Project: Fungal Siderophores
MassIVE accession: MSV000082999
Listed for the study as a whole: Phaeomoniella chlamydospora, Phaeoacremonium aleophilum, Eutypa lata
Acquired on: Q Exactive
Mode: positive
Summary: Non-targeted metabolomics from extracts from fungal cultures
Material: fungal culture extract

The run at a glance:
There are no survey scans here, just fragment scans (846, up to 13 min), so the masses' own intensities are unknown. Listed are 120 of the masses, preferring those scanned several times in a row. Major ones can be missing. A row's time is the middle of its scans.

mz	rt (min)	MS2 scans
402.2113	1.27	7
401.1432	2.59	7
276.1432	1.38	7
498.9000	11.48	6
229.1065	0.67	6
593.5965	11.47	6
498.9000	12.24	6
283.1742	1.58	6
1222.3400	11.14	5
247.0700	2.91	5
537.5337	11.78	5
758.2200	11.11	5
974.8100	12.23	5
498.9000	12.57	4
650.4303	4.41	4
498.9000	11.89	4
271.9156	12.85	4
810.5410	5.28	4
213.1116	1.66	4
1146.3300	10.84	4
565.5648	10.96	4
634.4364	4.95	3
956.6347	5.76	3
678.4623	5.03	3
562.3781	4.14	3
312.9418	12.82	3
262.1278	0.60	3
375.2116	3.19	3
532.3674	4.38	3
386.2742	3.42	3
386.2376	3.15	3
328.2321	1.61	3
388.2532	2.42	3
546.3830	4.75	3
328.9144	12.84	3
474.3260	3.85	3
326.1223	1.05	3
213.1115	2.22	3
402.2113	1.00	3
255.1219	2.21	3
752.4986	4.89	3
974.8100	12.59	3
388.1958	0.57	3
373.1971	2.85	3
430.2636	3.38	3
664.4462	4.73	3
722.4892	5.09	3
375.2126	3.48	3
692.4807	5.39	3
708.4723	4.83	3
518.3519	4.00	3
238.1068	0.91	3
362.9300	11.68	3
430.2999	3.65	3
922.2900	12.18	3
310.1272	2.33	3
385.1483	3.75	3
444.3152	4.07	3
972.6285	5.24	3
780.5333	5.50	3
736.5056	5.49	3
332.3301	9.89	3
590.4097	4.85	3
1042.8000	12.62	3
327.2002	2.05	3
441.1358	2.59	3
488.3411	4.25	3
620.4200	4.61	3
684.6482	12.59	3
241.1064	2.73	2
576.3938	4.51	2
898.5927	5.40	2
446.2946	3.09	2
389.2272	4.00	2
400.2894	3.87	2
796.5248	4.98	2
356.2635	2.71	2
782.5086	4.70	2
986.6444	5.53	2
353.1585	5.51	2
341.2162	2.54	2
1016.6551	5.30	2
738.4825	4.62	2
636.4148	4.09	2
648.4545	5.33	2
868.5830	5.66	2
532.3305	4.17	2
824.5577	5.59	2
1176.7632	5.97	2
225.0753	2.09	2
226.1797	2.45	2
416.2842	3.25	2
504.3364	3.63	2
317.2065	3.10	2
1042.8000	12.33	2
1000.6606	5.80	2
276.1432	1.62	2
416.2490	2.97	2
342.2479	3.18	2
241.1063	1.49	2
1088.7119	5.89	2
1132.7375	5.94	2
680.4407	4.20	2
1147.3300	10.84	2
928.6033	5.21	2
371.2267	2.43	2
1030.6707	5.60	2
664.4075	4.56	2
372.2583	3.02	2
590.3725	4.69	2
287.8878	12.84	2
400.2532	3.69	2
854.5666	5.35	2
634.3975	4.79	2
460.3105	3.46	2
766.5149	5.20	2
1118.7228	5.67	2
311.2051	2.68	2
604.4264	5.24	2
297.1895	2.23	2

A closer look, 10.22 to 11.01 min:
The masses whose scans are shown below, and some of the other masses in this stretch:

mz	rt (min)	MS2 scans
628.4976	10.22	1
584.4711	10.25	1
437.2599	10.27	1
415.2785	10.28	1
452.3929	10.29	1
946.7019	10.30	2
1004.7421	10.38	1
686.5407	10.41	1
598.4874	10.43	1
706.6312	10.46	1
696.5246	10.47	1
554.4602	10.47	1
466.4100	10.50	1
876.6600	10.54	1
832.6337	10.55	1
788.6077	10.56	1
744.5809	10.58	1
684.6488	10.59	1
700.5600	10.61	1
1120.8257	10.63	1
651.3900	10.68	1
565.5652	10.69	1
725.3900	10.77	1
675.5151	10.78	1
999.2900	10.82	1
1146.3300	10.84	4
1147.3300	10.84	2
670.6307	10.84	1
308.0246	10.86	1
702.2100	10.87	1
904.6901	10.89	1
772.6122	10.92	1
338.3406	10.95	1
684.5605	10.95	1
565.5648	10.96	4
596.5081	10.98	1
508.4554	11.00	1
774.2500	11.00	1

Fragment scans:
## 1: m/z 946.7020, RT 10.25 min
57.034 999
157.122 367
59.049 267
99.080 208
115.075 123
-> By mass alone: 157.122 C9H17O2+, 115.075 C6H11O2+, 99.080 C6H11O+, 59.049 C3H7O+, 57.034 C3H5O+.

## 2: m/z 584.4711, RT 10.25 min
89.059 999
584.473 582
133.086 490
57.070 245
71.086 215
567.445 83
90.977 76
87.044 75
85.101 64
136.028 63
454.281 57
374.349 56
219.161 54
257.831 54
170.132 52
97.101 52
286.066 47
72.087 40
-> Tentatively CCCCCCCCCCCCCCOCCOCCOCCOCCOCCOCCOCCOCCO or a related isomer (C30H62O9, [M+NH4]+). Likely class: Organooxygen compounds.
Annotated peaks:
  57.070: C4H9+
  71.086: C5H11+
  85.101: C6H13+
  87.044: C4H7O2+
  89.059: C4H9O2+
  97.101: C7H13+
  567.445: C30H63O9+
  584.473: C30H66NO9+ precursor

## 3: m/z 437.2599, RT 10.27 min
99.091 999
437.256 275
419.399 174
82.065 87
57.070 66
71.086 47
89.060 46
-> Formula candidates: C18H37N4O8+, score 0.09. By mass alone: 99.091 C5H11N2+, 82.065 C5H8N+.

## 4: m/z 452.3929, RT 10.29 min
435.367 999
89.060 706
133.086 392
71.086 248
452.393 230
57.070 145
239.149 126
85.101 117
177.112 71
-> Tentatively CCCCCCCCCCCCCCOCCOCCOCCOCCOCCO or a related isomer (C24H50O6, [M+NH4]+). Likely class: Organooxygen compounds.
Annotated peaks:
  57.070: C4H9+
  71.086: C5H11+
  85.101: C6H13+
  239.149: C10H23O6+
  435.367: C24H51O6+
  452.393: C24H54NO6+ precursor

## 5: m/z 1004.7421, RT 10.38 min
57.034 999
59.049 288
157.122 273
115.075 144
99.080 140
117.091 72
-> By mass alone: 157.122 C9H17O2+, 117.091 C6H13O2+, 115.075 C6H11O2+, 99.080 C6H11O+, 59.049 C3H7O+, 57.034 C3H5O+.

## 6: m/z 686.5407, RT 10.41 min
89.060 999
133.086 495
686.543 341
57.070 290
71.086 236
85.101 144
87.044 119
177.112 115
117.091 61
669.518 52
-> Tentatively CCCCCCCCCCCCCCCOCCOCCOCCOCCOCCOCCOCCOCCOCCOCCO or a related isomer (C35H72O11, [M+NH4]+). Likely class: Organooxygen compounds.
Annotated peaks:
  57.070: C4H9+
  71.086: C5H11+
  85.101: C6H13+
  87.044: C4H7O2+
  89.060: C4H9O2+
  117.091: C6H13O2+
  686.543: C35H76NO11+ precursor
Structure candidates for C35H72O11 [M+NH4]+, most likely first:
  CCCCCCCCCCCCCCCOCCOCCOCCOCCOCCOCCOCCOCCOCCOCCO: 0.40
  not listed: 0.60

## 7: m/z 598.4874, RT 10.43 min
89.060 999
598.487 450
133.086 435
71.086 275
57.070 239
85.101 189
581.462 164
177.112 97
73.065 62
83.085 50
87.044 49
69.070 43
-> Tentatively CCCCCCCCCCCCCCCOCCOCCOCCOCCOCCOCCOCCOCCO or a related isomer (C31H64O9, [M+NH4]+). Likely class: Organooxygen compounds.
Annotated peaks:
  57.070: C4H9+
  69.070: C5H9+
  71.086: C5H11+
  73.065: C4H9O+
  83.085: C6H11+
  85.101: C6H13+
  87.044: C4H7O2+
  581.462: C31H65O9+
  598.487: C31H68NO9+ precursor

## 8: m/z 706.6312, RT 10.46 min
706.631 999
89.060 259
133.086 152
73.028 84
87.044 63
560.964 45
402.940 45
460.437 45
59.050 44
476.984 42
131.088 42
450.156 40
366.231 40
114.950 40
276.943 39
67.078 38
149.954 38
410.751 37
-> By mass alone: 89.060 C4H9O2+, 87.044 C4H7O2+, 73.028 C3H5O2+. Often a marker: 89.060 (polyethylene glycol unit); isomers are possible.

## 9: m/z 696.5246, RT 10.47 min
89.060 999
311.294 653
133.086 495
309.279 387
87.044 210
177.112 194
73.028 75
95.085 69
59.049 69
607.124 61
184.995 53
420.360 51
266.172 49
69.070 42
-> Ion formula probably C36H74NO11+.
Annotated peaks:
  59.049: C3H7O+
  69.070: C5H9+
  73.028: C3H5O2+
  87.044: C4H7O2+
  89.060: C4H9O2+
  95.085: C7H11+
  309.279: C20H37O2+
  311.294: C20H39O2+
Structure candidates for C36H70O11 [M+NH4]+, most likely first:
  CCCCCCCCC=CCCCCCCCC(=O)OCCOCCOCCOCCOCCOCCOCCOCCOCCO: 0.35
  not listed: 0.65

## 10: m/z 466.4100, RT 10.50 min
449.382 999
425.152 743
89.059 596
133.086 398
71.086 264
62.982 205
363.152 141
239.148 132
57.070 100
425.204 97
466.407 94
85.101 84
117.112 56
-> Tentatively CCCCCCCCCCCCCCCOCCOCCOCCOCCOCCO or a related isomer (C25H52O6, [M+NH4]+). Likely class: Organooxygen compounds. A better scan would help confirm this.
Annotated peaks:
  57.070: C4H9+
  71.086: C5H11+
  85.101: C6H13+
  239.148: C10H23O6+
  449.382: C25H53O6+
  466.407: C25H56NO6+ precursor

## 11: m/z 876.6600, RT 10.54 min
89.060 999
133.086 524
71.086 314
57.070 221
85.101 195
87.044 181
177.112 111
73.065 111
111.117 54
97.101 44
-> Tentatively CCCCCCCCCCCCCCCCOCCOCCOCCOCCOCCOCCOCCOCCOCCOCCOCCOCCOCCOCCO or a related isomer (C44H90O15, [M+NH4]+). Likely class: Organooxygen compounds.
Annotated peaks:
  57.070: C4H9+
  71.086: C5H11+
  73.065: C4H9O+
  85.101: C6H13+
  87.044: C4H7O2+
  89.060: C4H9O2+
  97.101: C7H13+
  111.117: C8H15+

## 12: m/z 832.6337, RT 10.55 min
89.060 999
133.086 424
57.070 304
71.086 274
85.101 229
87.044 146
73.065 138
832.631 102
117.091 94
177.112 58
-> Tentatively CCCCCCCCCCCCCCCCOCCOCCOCCOCCOCCOCCOCCOCCOCCOCCOCCOCCOCCO or a related isomer (C42H86O14, [M+NH4]+). Likely class: Organooxygen compounds.
Annotated peaks:
  57.070: C4H9+
  71.086: C5H11+
  73.065: C4H9O+
  85.101: C6H13+
  87.044: C4H7O2+
  89.060: C4H9O2+
  117.091: C6H13O2+
  832.631: C42H90NO14+ precursor

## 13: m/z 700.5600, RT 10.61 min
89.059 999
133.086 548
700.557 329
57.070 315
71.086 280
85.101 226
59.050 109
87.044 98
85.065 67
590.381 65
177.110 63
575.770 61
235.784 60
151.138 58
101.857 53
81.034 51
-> By mass alone: 89.059 C4H9O2+, 87.044 C4H7O2+, 85.101 C6H13+, 85.065 C5H9O+, 81.034 C5H5O+, 71.086 C5H11+. Often a marker: 89.059 (polyethylene glycol unit); isomers are possible.

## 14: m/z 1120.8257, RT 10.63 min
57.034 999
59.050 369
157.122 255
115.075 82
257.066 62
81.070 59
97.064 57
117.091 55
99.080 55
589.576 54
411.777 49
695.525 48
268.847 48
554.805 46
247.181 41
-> By mass alone: 157.122 C9H17O2+, 117.091 C6H13O2+, 115.075 C6H11O2+, 99.080 C6H11O+, 97.064 C6H9O+, 81.070 C6H9+, 57.034 C3H5O+.

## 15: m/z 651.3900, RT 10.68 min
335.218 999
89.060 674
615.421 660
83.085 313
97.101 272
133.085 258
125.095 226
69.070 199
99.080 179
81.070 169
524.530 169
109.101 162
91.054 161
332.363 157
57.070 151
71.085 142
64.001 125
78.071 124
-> By mass alone: 109.101 C8H13+, 99.080 C6H11O+, 97.101 C7H13+, 91.054 C7H7+, 89.060 C4H9O2+, 83.085 C6H11+, 81.070 C6H9+, 71.085 C5H11+, 69.070 C5H9+, 57.070 C4H9+. Often a marker: 91.054 (benzyl or tropylium), 89.060 (polyethylene glycol unit); isomers are possible.

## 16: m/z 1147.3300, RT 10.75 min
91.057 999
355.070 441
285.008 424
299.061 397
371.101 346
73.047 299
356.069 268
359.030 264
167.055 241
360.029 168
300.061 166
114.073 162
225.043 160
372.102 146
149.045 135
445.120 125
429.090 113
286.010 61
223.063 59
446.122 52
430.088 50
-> Reads as siloxane background ion.

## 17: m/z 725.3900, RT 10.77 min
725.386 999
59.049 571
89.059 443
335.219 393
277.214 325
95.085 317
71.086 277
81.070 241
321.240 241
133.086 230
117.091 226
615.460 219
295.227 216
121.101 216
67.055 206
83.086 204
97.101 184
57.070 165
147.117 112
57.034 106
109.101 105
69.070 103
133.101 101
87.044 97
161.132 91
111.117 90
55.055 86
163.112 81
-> By mass alone: 161.132 C12H17+, 147.117 C11H15+, 121.101 C9H13+, 117.091 C6H13O2+, 111.117 C8H15+, 109.101 C8H13+, 97.101 C7H13+, 95.085 C7H11+, 89.059 C4H9O2+, 87.044 C4H7O2+, 59.049 C3H7O+. Often a marker: 89.059 (polyethylene glycol unit); isomers are possible.

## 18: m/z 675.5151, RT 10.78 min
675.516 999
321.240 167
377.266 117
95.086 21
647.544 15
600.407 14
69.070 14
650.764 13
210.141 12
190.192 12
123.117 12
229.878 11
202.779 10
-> Ion formula probably C39H72NaO7+.
Annotated peaks:
  69.070: C5H9+
  95.086: C7H11+
  123.117: C9H15+
  321.240: C18H34NaO3+
  377.266: C21H38NaO4+
  675.516: C39H72NaO7+ precursor

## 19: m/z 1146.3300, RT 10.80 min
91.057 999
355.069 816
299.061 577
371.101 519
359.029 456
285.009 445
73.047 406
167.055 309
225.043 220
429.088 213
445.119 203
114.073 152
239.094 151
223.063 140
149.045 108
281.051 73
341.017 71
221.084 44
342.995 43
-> Reads as siloxane background ion.

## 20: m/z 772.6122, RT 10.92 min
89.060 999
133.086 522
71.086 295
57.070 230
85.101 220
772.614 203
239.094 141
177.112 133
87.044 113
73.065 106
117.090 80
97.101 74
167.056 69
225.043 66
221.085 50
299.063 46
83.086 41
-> Tentatively CCCCCCCCCCCCCCCCCCOCCOCCOCCOCCOCCOCCOCCOCCOCCOCCOCCO or a related isomer (C40H82O12, [M+NH4]+). Likely class: Organooxygen compounds.
Annotated peaks:
  57.070: C4H9+
  71.086: C5H11+
  73.065: C4H9O+
  83.086: C6H11+
  85.101: C6H13+
  87.044: C4H7O2+
  89.060: C4H9O2+
  97.101: C7H13+
  117.090: C6H13O2+
  167.056: C5H11O6+
  772.614: C40H86NO12+ precursor

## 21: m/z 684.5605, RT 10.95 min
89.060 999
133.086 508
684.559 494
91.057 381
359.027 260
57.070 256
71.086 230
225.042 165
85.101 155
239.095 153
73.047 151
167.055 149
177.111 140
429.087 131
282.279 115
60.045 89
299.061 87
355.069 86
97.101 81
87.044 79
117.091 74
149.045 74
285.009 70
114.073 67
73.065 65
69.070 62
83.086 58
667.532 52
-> Tentatively CCCCCCCCCCCCCCCCCCOCCOCCOCCOCCOCCOCCOCCOCCOCCO or a related isomer (C36H74O10, [M+NH4]+). Likely class: Organooxygen compounds.
Annotated peaks:
  57.070: C4H9+
  69.070: C5H9+
  71.086: C5H11+
  73.065: C4H9O+
  83.086: C6H11+
  85.101: C6H13+
  87.044: C4H7O2+
  97.101: C7H13+
  117.091: C6H13O2+
  149.045: C5H9O5+
  167.055: C5H11O6+
  282.279: C18H36NO+
  667.532: C36H75O10+
  684.559: C36H78NO10+ precursor
Structure candidates for C36H74O10 [M+NH4]+, most likely first:
  CCCCCCCCCCCCCCCCCCOCCOCCOCCOCCOCCOCCOCCOCCOCCO: 0.37
  not listed: 0.63

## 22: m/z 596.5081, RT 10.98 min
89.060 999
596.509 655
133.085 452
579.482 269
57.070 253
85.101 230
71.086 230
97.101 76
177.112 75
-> Tentatively CCCCCCCCCCCCCCCCCCOCCOCCOCCOCCOCCOCCOCCO or a related isomer (C32H66O8, [M+NH4]+). Likely class: Organooxygen compounds.
Annotated peaks:
  57.070: C4H9+
  71.086: C5H11+
  85.101: C6H13+
  97.101: C7H13+
  579.482: C32H67O8+
  596.509: C32H70NO8+ precursor

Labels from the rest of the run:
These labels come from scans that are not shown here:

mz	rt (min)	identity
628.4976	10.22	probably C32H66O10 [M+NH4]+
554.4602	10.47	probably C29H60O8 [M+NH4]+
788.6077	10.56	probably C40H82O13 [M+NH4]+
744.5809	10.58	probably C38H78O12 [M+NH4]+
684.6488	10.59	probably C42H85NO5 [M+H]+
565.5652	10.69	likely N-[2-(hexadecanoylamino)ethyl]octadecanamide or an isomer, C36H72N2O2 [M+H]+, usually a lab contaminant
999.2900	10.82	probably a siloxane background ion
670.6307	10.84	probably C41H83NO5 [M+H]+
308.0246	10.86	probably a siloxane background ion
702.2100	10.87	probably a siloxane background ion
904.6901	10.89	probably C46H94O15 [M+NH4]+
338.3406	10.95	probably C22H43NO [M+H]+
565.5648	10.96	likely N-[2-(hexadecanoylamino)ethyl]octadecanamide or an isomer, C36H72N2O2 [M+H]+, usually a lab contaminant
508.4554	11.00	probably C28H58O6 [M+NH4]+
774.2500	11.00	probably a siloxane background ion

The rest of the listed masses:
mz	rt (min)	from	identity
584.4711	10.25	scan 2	tentatively CCCCCCCCCCCCCCOCCOCCOCCOCCOCCOCCOCCOCCO or an isomer, C30H62O9 [M+NH4]+, usually a lab contaminant
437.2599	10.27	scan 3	unassigned
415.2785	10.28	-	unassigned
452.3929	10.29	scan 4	tentatively CCCCCCCCCCCCCCOCCOCCOCCOCCOCCO or an isomer, C24H50O6 [M+NH4]+, usually a lab contaminant
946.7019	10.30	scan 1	unassigned
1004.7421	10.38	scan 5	unassigned
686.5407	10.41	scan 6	tentatively CCCCCCCCCCCCCCCOCCOCCOCCOCCOCCOCCOCCOCCOCCOCCO or an isomer, C35H72O11 [M+NH4]+, usually a lab contaminant
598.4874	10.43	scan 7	tentatively CCCCCCCCCCCCCCCOCCOCCOCCOCCOCCOCCOCCOCCO or an isomer, C31H64O9 [M+NH4]+, usually a lab contaminant
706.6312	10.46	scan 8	unassigned
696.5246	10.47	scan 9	tentatively C36H74NO11+
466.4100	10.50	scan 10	tentatively CCCCCCCCCCCCCCCOCCOCCOCCOCCOCCO or an isomer, C25H52O6 [M+NH4]+, usually a lab contaminant
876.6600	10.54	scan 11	tentatively CCCCCCCCCCCCCCCCOCCOCCOCCOCCOCCOCCOCCOCCOCCOCCOCCOCCOCCOCCO or an isomer, C44H90O15 [M+NH4]+, usually a lab contaminant
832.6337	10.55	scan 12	tentatively CCCCCCCCCCCCCCCCOCCOCCOCCOCCOCCOCCOCCOCCOCCOCCOCCOCCOCCO or an isomer, C42H86O14 [M+NH4]+, usually a lab contaminant
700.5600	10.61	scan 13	unassigned
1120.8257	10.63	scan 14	unassigned
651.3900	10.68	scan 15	unassigned
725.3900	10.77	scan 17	unassigned
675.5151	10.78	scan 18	tentatively C39H72NaO7+
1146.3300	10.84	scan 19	probably a siloxane background ion
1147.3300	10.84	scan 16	probably a siloxane background ion
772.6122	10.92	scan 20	tentatively CCCCCCCCCCCCCCCCCCOCCOCCOCCOCCOCCOCCOCCOCCOCCOCCOCCO or an isomer, C40H82O12 [M+NH4]+, usually a lab contaminant
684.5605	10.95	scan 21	tentatively CCCCCCCCCCCCCCCCCCOCCOCCOCCOCCOCCOCCOCCOCCOCCO or an isomer, C36H74O10 [M+NH4]+, usually a lab contaminant
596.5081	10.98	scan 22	tentatively CCCCCCCCCCCCCCCCCCOCCOCCOCCOCCOCCOCCOCCO or an isomer, C32H66O8 [M+NH4]+, usually a lab contaminant